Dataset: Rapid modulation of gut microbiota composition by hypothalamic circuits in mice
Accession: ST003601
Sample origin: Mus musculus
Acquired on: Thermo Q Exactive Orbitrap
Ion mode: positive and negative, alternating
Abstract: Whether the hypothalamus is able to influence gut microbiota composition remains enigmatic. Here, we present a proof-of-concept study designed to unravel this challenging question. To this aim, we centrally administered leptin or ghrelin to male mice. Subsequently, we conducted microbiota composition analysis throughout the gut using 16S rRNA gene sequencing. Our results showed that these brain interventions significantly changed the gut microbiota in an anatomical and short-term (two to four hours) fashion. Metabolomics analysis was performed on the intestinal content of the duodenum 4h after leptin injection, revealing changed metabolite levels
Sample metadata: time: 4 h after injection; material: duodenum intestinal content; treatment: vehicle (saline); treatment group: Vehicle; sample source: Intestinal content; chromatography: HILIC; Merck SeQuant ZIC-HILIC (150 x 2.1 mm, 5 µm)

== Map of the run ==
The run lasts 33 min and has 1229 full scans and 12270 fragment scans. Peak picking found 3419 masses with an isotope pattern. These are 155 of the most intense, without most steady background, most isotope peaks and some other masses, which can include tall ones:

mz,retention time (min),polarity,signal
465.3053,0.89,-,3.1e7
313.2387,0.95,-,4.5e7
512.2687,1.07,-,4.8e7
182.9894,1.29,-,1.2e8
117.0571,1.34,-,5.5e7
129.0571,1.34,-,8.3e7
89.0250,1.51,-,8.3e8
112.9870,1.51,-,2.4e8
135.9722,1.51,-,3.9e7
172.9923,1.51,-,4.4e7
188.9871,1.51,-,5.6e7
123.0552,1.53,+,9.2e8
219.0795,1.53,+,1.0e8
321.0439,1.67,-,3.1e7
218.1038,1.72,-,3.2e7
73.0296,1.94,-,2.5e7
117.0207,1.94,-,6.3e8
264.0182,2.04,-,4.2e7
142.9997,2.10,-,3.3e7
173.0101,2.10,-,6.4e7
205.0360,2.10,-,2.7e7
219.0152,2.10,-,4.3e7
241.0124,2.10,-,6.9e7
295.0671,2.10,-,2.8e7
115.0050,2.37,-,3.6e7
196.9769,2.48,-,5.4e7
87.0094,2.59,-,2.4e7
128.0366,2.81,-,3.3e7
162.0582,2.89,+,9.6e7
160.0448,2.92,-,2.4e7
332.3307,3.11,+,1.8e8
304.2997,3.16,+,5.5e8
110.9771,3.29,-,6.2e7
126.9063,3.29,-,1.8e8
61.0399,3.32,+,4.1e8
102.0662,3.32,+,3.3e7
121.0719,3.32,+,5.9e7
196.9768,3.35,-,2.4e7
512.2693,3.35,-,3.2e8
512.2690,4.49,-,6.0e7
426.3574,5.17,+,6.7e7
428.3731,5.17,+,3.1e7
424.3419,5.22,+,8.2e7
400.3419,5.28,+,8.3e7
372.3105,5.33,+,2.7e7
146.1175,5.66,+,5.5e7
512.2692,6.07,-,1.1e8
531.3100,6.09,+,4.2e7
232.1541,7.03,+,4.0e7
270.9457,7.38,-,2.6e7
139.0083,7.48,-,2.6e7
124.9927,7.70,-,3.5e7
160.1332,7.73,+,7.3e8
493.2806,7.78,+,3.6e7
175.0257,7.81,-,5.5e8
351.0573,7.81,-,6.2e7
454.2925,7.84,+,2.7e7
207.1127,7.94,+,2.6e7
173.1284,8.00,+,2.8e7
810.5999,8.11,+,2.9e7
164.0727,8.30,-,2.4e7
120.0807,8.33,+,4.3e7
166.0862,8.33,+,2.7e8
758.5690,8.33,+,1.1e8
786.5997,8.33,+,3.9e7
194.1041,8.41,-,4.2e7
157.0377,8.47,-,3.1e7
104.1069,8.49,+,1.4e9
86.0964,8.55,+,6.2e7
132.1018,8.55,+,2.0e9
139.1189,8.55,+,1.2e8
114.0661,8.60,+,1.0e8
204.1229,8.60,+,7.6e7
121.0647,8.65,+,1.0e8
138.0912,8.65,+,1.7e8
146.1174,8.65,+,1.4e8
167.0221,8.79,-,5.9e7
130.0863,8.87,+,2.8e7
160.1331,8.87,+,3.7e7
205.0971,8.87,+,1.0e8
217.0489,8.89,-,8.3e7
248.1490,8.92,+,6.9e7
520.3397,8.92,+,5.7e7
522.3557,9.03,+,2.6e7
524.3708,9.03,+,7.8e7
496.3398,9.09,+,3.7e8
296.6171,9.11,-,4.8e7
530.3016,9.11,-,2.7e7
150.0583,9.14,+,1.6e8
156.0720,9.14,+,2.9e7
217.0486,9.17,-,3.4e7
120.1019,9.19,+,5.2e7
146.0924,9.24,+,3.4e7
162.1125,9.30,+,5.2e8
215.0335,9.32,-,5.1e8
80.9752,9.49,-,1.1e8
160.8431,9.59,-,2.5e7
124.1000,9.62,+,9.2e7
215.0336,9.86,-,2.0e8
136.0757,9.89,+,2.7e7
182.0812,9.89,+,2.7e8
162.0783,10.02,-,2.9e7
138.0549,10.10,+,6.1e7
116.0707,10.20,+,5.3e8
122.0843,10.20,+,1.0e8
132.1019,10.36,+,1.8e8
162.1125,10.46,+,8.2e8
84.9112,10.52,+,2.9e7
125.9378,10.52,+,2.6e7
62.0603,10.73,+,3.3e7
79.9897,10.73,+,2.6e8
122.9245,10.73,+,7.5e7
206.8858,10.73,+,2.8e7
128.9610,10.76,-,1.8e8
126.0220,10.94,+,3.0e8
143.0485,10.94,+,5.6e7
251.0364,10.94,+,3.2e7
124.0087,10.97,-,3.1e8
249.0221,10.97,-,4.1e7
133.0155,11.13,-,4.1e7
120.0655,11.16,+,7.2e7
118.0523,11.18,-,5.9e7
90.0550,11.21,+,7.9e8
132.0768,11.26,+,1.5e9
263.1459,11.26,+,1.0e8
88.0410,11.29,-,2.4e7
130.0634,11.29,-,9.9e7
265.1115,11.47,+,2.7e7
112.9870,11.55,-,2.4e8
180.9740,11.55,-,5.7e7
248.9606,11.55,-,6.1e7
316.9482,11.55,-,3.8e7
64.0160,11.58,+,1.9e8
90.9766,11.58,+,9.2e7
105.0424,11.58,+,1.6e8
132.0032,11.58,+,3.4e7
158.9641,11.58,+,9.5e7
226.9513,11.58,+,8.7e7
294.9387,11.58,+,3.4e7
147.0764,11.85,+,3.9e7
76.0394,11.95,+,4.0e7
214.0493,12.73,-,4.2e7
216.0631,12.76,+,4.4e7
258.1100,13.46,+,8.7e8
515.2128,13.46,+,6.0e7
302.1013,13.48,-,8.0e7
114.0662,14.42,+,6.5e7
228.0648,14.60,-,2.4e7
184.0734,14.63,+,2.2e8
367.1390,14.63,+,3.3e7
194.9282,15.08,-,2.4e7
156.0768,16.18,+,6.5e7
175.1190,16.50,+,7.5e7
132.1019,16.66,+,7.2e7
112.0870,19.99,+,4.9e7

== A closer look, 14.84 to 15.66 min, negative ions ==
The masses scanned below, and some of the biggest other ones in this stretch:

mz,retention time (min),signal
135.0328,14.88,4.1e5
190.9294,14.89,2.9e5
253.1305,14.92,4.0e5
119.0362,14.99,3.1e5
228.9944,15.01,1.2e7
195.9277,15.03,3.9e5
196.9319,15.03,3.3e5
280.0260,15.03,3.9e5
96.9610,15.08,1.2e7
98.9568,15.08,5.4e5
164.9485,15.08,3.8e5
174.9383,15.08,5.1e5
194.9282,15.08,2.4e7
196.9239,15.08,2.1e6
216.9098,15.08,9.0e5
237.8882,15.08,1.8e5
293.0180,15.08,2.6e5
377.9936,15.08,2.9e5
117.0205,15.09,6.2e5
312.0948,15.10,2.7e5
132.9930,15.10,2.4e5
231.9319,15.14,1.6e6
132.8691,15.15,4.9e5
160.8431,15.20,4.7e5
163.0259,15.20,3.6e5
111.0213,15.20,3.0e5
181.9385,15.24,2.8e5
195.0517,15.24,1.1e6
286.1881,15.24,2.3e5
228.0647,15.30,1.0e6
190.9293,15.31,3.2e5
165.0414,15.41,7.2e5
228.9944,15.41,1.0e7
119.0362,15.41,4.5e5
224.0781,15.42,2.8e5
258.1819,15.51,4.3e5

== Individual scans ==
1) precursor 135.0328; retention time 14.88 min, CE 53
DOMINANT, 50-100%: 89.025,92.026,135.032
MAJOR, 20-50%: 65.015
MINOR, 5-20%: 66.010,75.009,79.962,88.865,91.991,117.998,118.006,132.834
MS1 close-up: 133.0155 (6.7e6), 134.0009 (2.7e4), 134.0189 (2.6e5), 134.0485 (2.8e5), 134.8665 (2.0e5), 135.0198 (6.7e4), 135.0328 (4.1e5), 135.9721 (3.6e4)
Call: Precursor loses NH3 to 118.006, HNCO to 92.026. No formula scored well. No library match.

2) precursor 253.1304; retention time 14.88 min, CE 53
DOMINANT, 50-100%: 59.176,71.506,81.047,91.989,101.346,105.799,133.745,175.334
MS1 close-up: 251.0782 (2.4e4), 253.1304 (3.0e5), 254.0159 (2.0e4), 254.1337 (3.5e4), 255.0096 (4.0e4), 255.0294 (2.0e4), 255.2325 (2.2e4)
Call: Ion C11H17N4O3-, likely [M-H]- of C11H18N4O3; structure open. Some main peaks are unassigned, so the spectrum may be mixed.

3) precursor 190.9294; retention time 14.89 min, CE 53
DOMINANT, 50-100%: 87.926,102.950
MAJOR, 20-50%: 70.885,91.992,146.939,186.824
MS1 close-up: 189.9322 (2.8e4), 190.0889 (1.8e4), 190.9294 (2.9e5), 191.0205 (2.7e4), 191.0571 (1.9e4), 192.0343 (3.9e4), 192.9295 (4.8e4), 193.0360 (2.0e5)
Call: Reads as inorganic or metal-containing ion. (p = 0.65)

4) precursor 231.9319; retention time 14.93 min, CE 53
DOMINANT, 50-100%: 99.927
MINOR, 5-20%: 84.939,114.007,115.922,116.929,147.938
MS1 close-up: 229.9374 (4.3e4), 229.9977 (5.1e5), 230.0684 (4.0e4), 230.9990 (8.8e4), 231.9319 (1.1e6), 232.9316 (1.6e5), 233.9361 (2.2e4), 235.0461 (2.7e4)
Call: Reads as inorganic or metal-containing ion. (p = 0.80)

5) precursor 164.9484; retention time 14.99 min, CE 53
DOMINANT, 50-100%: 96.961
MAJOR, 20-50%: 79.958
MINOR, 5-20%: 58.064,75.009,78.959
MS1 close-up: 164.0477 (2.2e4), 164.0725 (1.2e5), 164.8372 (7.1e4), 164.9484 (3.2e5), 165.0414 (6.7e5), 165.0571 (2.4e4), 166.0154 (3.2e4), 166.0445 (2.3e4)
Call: Reads as inorganic or metal-containing ion. (p = 0.80) The spectrum may be mixed.

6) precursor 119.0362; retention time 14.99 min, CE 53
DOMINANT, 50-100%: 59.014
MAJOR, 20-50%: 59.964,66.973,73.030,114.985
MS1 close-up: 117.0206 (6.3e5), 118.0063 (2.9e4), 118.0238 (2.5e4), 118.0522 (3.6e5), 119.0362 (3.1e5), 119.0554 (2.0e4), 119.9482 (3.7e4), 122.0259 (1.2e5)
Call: Best ion formula, uncertain: C5H3N4-. Some main peaks are unassigned, so the spectrum may be mixed.

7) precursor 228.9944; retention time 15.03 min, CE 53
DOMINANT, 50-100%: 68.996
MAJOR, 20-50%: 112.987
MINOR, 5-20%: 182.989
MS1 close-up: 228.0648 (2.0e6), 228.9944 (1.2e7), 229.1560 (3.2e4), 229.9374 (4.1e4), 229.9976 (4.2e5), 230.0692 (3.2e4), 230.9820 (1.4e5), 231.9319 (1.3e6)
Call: Best ion formula, uncertain: C4H3F6O4-. (p = 0.84)

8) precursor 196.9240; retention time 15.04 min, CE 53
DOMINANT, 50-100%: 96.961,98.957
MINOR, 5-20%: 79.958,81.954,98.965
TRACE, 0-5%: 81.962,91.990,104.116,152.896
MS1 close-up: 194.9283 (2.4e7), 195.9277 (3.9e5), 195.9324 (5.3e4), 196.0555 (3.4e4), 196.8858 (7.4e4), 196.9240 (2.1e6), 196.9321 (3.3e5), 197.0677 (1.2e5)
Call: Reads as inorganic or metal-containing ion. (p = 0.80)

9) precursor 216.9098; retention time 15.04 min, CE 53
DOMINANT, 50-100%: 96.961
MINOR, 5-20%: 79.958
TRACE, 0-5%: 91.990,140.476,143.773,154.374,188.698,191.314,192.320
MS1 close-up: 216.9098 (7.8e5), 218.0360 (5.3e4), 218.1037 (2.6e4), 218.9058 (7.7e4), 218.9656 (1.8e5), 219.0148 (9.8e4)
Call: Reads as inorganic or metal-containing ion. This scan alone may not settle the call. (p = 0.78)

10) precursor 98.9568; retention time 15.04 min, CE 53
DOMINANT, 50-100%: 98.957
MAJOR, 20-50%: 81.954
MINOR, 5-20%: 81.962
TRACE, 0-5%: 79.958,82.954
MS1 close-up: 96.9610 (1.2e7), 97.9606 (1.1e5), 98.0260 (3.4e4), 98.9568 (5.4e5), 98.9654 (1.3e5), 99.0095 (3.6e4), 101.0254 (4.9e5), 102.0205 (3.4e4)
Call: Reads as inorganic or metal-containing ion. (p = 0.80)

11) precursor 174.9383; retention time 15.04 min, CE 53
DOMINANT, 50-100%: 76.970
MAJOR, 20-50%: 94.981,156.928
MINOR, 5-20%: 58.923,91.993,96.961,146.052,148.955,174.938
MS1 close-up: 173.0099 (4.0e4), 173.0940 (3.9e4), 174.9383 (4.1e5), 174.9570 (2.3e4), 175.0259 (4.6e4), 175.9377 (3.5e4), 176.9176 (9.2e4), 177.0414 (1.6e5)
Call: Reads as inorganic or metal-containing ion. (p = 0.80)

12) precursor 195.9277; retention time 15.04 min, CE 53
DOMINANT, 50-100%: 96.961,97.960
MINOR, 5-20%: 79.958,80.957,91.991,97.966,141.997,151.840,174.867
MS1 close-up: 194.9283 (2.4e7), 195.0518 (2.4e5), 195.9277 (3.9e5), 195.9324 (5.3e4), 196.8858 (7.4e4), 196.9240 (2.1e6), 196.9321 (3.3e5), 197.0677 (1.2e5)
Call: Reads as inorganic or metal-containing ion. (p = 0.80)

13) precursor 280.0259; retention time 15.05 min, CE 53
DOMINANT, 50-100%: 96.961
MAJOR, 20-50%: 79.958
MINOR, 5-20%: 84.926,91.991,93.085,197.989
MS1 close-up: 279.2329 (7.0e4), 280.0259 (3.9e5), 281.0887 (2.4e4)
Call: Reads as inorganic or metal-containing ion. (p = 0.80)

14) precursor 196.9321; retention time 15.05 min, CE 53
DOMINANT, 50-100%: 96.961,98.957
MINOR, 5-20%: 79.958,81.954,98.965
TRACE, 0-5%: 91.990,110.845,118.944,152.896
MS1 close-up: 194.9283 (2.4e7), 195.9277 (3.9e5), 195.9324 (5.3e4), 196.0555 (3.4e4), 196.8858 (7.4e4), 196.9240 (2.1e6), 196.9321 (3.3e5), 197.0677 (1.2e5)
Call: Reads as inorganic or metal-containing ion. (p = 0.80) The spectrum may be mixed.

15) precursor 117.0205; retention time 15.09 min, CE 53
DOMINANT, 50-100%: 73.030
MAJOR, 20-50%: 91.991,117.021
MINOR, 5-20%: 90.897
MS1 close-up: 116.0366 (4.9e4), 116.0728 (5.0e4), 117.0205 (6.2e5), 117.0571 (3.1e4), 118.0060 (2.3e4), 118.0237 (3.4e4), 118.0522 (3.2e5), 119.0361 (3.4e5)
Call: Best ion formula, uncertain: C5HN4-. This ion alone may not settle the call.

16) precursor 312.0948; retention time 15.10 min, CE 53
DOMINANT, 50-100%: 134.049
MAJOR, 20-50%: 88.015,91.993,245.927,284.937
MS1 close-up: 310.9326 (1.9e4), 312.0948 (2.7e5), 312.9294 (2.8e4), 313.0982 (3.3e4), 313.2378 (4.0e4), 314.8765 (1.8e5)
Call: Tentatively Adenosine, Nc1ncnc2c1ncn2C1OC(CO)C(O)C1O or a related isomer (C10H13N5O4, [M+HCOO]-). (p = 0.52).
Structure candidates for C10H13N5O4 [M+HCOO]-, most likely first:
  Adenosine, Nc1ncnc2c1ncn2C1OC(CO)C(O)C1O (0.34)
  not listed (0.66)

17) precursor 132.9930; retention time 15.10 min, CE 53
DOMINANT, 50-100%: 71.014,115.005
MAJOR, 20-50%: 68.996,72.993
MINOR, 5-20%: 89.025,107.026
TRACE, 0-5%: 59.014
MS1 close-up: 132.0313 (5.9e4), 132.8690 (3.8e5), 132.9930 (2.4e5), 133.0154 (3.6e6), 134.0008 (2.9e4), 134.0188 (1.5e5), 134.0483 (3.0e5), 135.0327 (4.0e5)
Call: Fragments with one fitting formula: 71.014 C3H3O2-. No formula scored well. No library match. The spectrum may be mixed.

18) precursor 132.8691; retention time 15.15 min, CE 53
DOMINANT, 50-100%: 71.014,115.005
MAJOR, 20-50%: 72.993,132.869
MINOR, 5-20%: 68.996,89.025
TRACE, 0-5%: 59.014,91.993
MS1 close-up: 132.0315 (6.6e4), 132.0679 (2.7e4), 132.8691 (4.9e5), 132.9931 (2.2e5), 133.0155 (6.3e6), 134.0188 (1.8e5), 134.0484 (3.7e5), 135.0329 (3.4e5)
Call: No formula scored well. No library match. The spectrum may be mixed.

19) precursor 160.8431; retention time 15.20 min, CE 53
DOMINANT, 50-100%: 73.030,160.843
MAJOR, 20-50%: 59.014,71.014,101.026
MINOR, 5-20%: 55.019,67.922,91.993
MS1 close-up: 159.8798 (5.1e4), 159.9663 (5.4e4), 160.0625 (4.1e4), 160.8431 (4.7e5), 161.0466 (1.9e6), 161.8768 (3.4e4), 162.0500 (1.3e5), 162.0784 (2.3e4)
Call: No formula scored well. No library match. The spectrum may be mixed.

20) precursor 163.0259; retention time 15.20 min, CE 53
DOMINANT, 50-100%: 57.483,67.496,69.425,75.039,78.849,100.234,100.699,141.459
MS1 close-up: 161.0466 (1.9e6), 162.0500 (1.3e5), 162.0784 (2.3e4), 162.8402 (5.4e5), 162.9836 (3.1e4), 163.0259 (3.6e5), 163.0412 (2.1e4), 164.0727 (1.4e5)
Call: Best ion formula, uncertain: C6H3N4O2-. This scan alone may not settle the call. Some main peaks are unassigned, so the spectrum may be mixed. The spectrum may be mixed.

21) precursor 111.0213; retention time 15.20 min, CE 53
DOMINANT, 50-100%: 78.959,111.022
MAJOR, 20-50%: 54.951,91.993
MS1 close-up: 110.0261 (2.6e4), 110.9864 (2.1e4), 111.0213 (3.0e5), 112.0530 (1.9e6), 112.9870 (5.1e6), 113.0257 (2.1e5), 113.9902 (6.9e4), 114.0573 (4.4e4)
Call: Reads as inorganic or metal-containing ion. (p = 0.80)

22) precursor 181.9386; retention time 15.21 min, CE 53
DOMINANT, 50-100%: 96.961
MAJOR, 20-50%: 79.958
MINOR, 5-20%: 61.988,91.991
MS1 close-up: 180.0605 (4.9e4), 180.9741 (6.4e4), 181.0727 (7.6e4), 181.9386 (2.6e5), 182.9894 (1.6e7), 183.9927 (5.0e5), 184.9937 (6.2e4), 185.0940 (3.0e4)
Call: Reads as inorganic or metal-containing ion. (p = 0.80)

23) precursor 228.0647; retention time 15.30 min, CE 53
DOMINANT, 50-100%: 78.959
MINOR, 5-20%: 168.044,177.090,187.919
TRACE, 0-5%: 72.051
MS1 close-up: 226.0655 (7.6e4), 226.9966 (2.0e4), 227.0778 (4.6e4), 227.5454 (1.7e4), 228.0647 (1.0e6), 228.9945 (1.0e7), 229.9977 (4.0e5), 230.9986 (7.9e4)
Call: Ranked ion formulas (unconfirmed): C6H15NO6P-, score 0.11. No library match.

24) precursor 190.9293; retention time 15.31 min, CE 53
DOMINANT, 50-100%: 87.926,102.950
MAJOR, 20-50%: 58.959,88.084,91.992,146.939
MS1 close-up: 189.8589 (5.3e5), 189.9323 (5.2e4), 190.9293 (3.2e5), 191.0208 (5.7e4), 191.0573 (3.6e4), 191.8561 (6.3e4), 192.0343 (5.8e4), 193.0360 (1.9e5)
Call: Reads as inorganic or metal-containing ion. (p = 0.80)

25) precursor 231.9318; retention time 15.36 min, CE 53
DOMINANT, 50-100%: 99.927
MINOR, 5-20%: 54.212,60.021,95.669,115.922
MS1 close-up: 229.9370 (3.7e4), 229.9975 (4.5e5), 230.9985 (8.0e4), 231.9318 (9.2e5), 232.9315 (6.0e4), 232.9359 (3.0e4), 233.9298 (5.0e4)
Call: Reads as inorganic or metal-containing ion. This scan alone may not settle the call. (p = 0.78)

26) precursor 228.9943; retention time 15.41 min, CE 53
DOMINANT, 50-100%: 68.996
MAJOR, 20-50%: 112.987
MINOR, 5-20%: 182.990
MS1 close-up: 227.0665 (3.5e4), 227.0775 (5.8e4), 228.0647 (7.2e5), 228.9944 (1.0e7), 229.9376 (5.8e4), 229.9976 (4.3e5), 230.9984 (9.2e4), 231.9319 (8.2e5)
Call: Peaks explained: 182.990 C3HF6O2-, 68.996 CF3-. Best ion formula, uncertain: C4H3F6O4-. (p = 0.84)

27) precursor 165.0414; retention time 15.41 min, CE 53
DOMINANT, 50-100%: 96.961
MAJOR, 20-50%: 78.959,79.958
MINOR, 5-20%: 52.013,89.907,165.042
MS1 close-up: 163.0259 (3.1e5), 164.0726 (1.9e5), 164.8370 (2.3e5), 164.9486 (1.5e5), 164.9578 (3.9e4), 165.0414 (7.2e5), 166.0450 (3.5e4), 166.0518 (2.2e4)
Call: Best ion formula, uncertain: C6H5N4O2-. This ion alone may not settle the call. Some main peaks are unassigned, so the spectrum may be mixed.

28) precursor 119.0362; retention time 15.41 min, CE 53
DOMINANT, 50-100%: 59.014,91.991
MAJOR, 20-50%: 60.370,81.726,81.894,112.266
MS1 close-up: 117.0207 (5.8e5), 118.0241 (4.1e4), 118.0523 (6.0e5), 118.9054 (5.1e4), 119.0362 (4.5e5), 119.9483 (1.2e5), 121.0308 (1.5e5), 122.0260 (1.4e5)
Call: Best ion formula, uncertain: C5H3N4-. This scan alone may not settle the call. Some main peaks are unassigned, so the spectrum may be mixed.

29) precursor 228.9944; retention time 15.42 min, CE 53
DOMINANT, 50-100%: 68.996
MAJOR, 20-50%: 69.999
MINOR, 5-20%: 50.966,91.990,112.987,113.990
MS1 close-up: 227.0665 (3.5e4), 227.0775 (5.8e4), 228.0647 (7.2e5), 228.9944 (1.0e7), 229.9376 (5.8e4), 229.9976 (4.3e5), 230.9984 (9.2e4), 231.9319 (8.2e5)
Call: Ion formula C4H3F6O4-; adduct and structure open. This scan alone may not settle the call. (p = 0.97)

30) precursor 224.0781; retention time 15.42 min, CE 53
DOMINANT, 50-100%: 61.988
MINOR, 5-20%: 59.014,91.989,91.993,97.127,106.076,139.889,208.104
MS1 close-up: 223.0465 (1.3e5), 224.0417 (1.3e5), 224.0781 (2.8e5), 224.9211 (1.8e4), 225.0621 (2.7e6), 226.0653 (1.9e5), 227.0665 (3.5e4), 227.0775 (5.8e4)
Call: Fragments with one fitting formula: 59.014 C2H3O2-. Ranked ion formulas (unconfirmed): C7H14NO7-, score 0.25. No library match.

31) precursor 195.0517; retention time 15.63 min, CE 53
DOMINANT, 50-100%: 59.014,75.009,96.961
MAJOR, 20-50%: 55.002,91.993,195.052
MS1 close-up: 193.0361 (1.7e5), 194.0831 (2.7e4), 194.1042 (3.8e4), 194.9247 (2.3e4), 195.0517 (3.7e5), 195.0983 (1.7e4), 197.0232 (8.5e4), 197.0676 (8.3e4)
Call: Tentatively Gluconic acid, O=C(O)C(O)C(O)C(O)C(O)CO or a related isomer (C6H12O7, [M-H]-). This scan alone may not settle the call. (p = 0.59).
Structure candidates for C6H12O7 [M-H]-, most likely first:
  Gluconic acid, O=C(O)C(O)C(O)C(O)C(O)CO (0.24)
  1,3,4,5,6,6-hexahydroxyhexan-2-one, O=C(CO)C(O)C(O)C(O)C(O)O (0.03)
  not listed (0.73)

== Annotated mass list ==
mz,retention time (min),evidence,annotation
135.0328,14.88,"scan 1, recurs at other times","not assigned (perhaps background, or a peak's tail)"
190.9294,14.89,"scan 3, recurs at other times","probably an inorganic or metal-containing ion (perhaps background, or a peak's tail)"
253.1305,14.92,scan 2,probably C11H18N4O3 [M-H]- (the spectrum may be mixed)
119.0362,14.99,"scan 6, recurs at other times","tentatively C5H3N4- (the spectrum may be mixed) (perhaps background, or a peak's tail)"
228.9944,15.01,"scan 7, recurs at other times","tentatively C4H3F6O4- (perhaps background, or a peak's tail)"
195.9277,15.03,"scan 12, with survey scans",probably an isotope peak of 194.9282
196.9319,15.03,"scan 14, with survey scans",probably an isotope peak of 194.9282
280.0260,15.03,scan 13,probably an inorganic or metal-containing ion
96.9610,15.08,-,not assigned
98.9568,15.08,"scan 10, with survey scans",probably an isotope peak of 96.9610
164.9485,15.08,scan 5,probably an inorganic or metal-containing ion
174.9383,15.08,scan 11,probably an inorganic or metal-containing ion
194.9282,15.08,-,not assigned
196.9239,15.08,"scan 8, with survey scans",probably an isotope peak of 194.9282
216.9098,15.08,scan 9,probably an inorganic or metal-containing ion
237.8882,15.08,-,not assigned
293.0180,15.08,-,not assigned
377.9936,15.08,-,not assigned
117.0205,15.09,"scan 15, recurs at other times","tentatively C5HN4- (perhaps background, or a peak's tail)"
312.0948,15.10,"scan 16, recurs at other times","tentatively Adenosine or an isomer, C10H13N5O4 [M+HCOO]- (perhaps background, or a peak's tail)"
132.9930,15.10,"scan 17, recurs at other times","not assigned (perhaps background, or a peak's tail)"
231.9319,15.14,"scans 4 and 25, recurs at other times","probably an inorganic or metal-containing ion (perhaps background, or a peak's tail)"
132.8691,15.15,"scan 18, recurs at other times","not assigned (perhaps background, or a peak's tail)"
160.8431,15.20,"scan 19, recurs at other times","not assigned (perhaps background, or a peak's tail)"
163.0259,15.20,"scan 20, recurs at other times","tentatively C6H3N4O2- (the spectrum may be mixed) (perhaps background, or a peak's tail)"
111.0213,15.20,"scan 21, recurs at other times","probably an inorganic or metal-containing ion (perhaps background, or a peak's tail)"
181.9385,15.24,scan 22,probably an inorganic or metal-containing ion
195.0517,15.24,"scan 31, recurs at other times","tentatively Gluconic acid or an isomer, C6H12O7 [M-H]- (perhaps background, or a peak's tail)"
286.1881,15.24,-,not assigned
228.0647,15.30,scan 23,not assigned
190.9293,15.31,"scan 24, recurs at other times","probably an inorganic or metal-containing ion (perhaps background, or a peak's tail)"
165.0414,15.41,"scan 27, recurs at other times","tentatively C6H5N4O2- (the spectrum may be mixed) (perhaps background, or a peak's tail)"
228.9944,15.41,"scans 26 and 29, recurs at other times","tentatively C4H3F6O4- (perhaps background, or a peak's tail)"
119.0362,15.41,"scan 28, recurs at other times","tentatively C5H3N4- (the spectrum may be mixed) (perhaps background, or a peak's tail)"
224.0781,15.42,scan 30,not assigned
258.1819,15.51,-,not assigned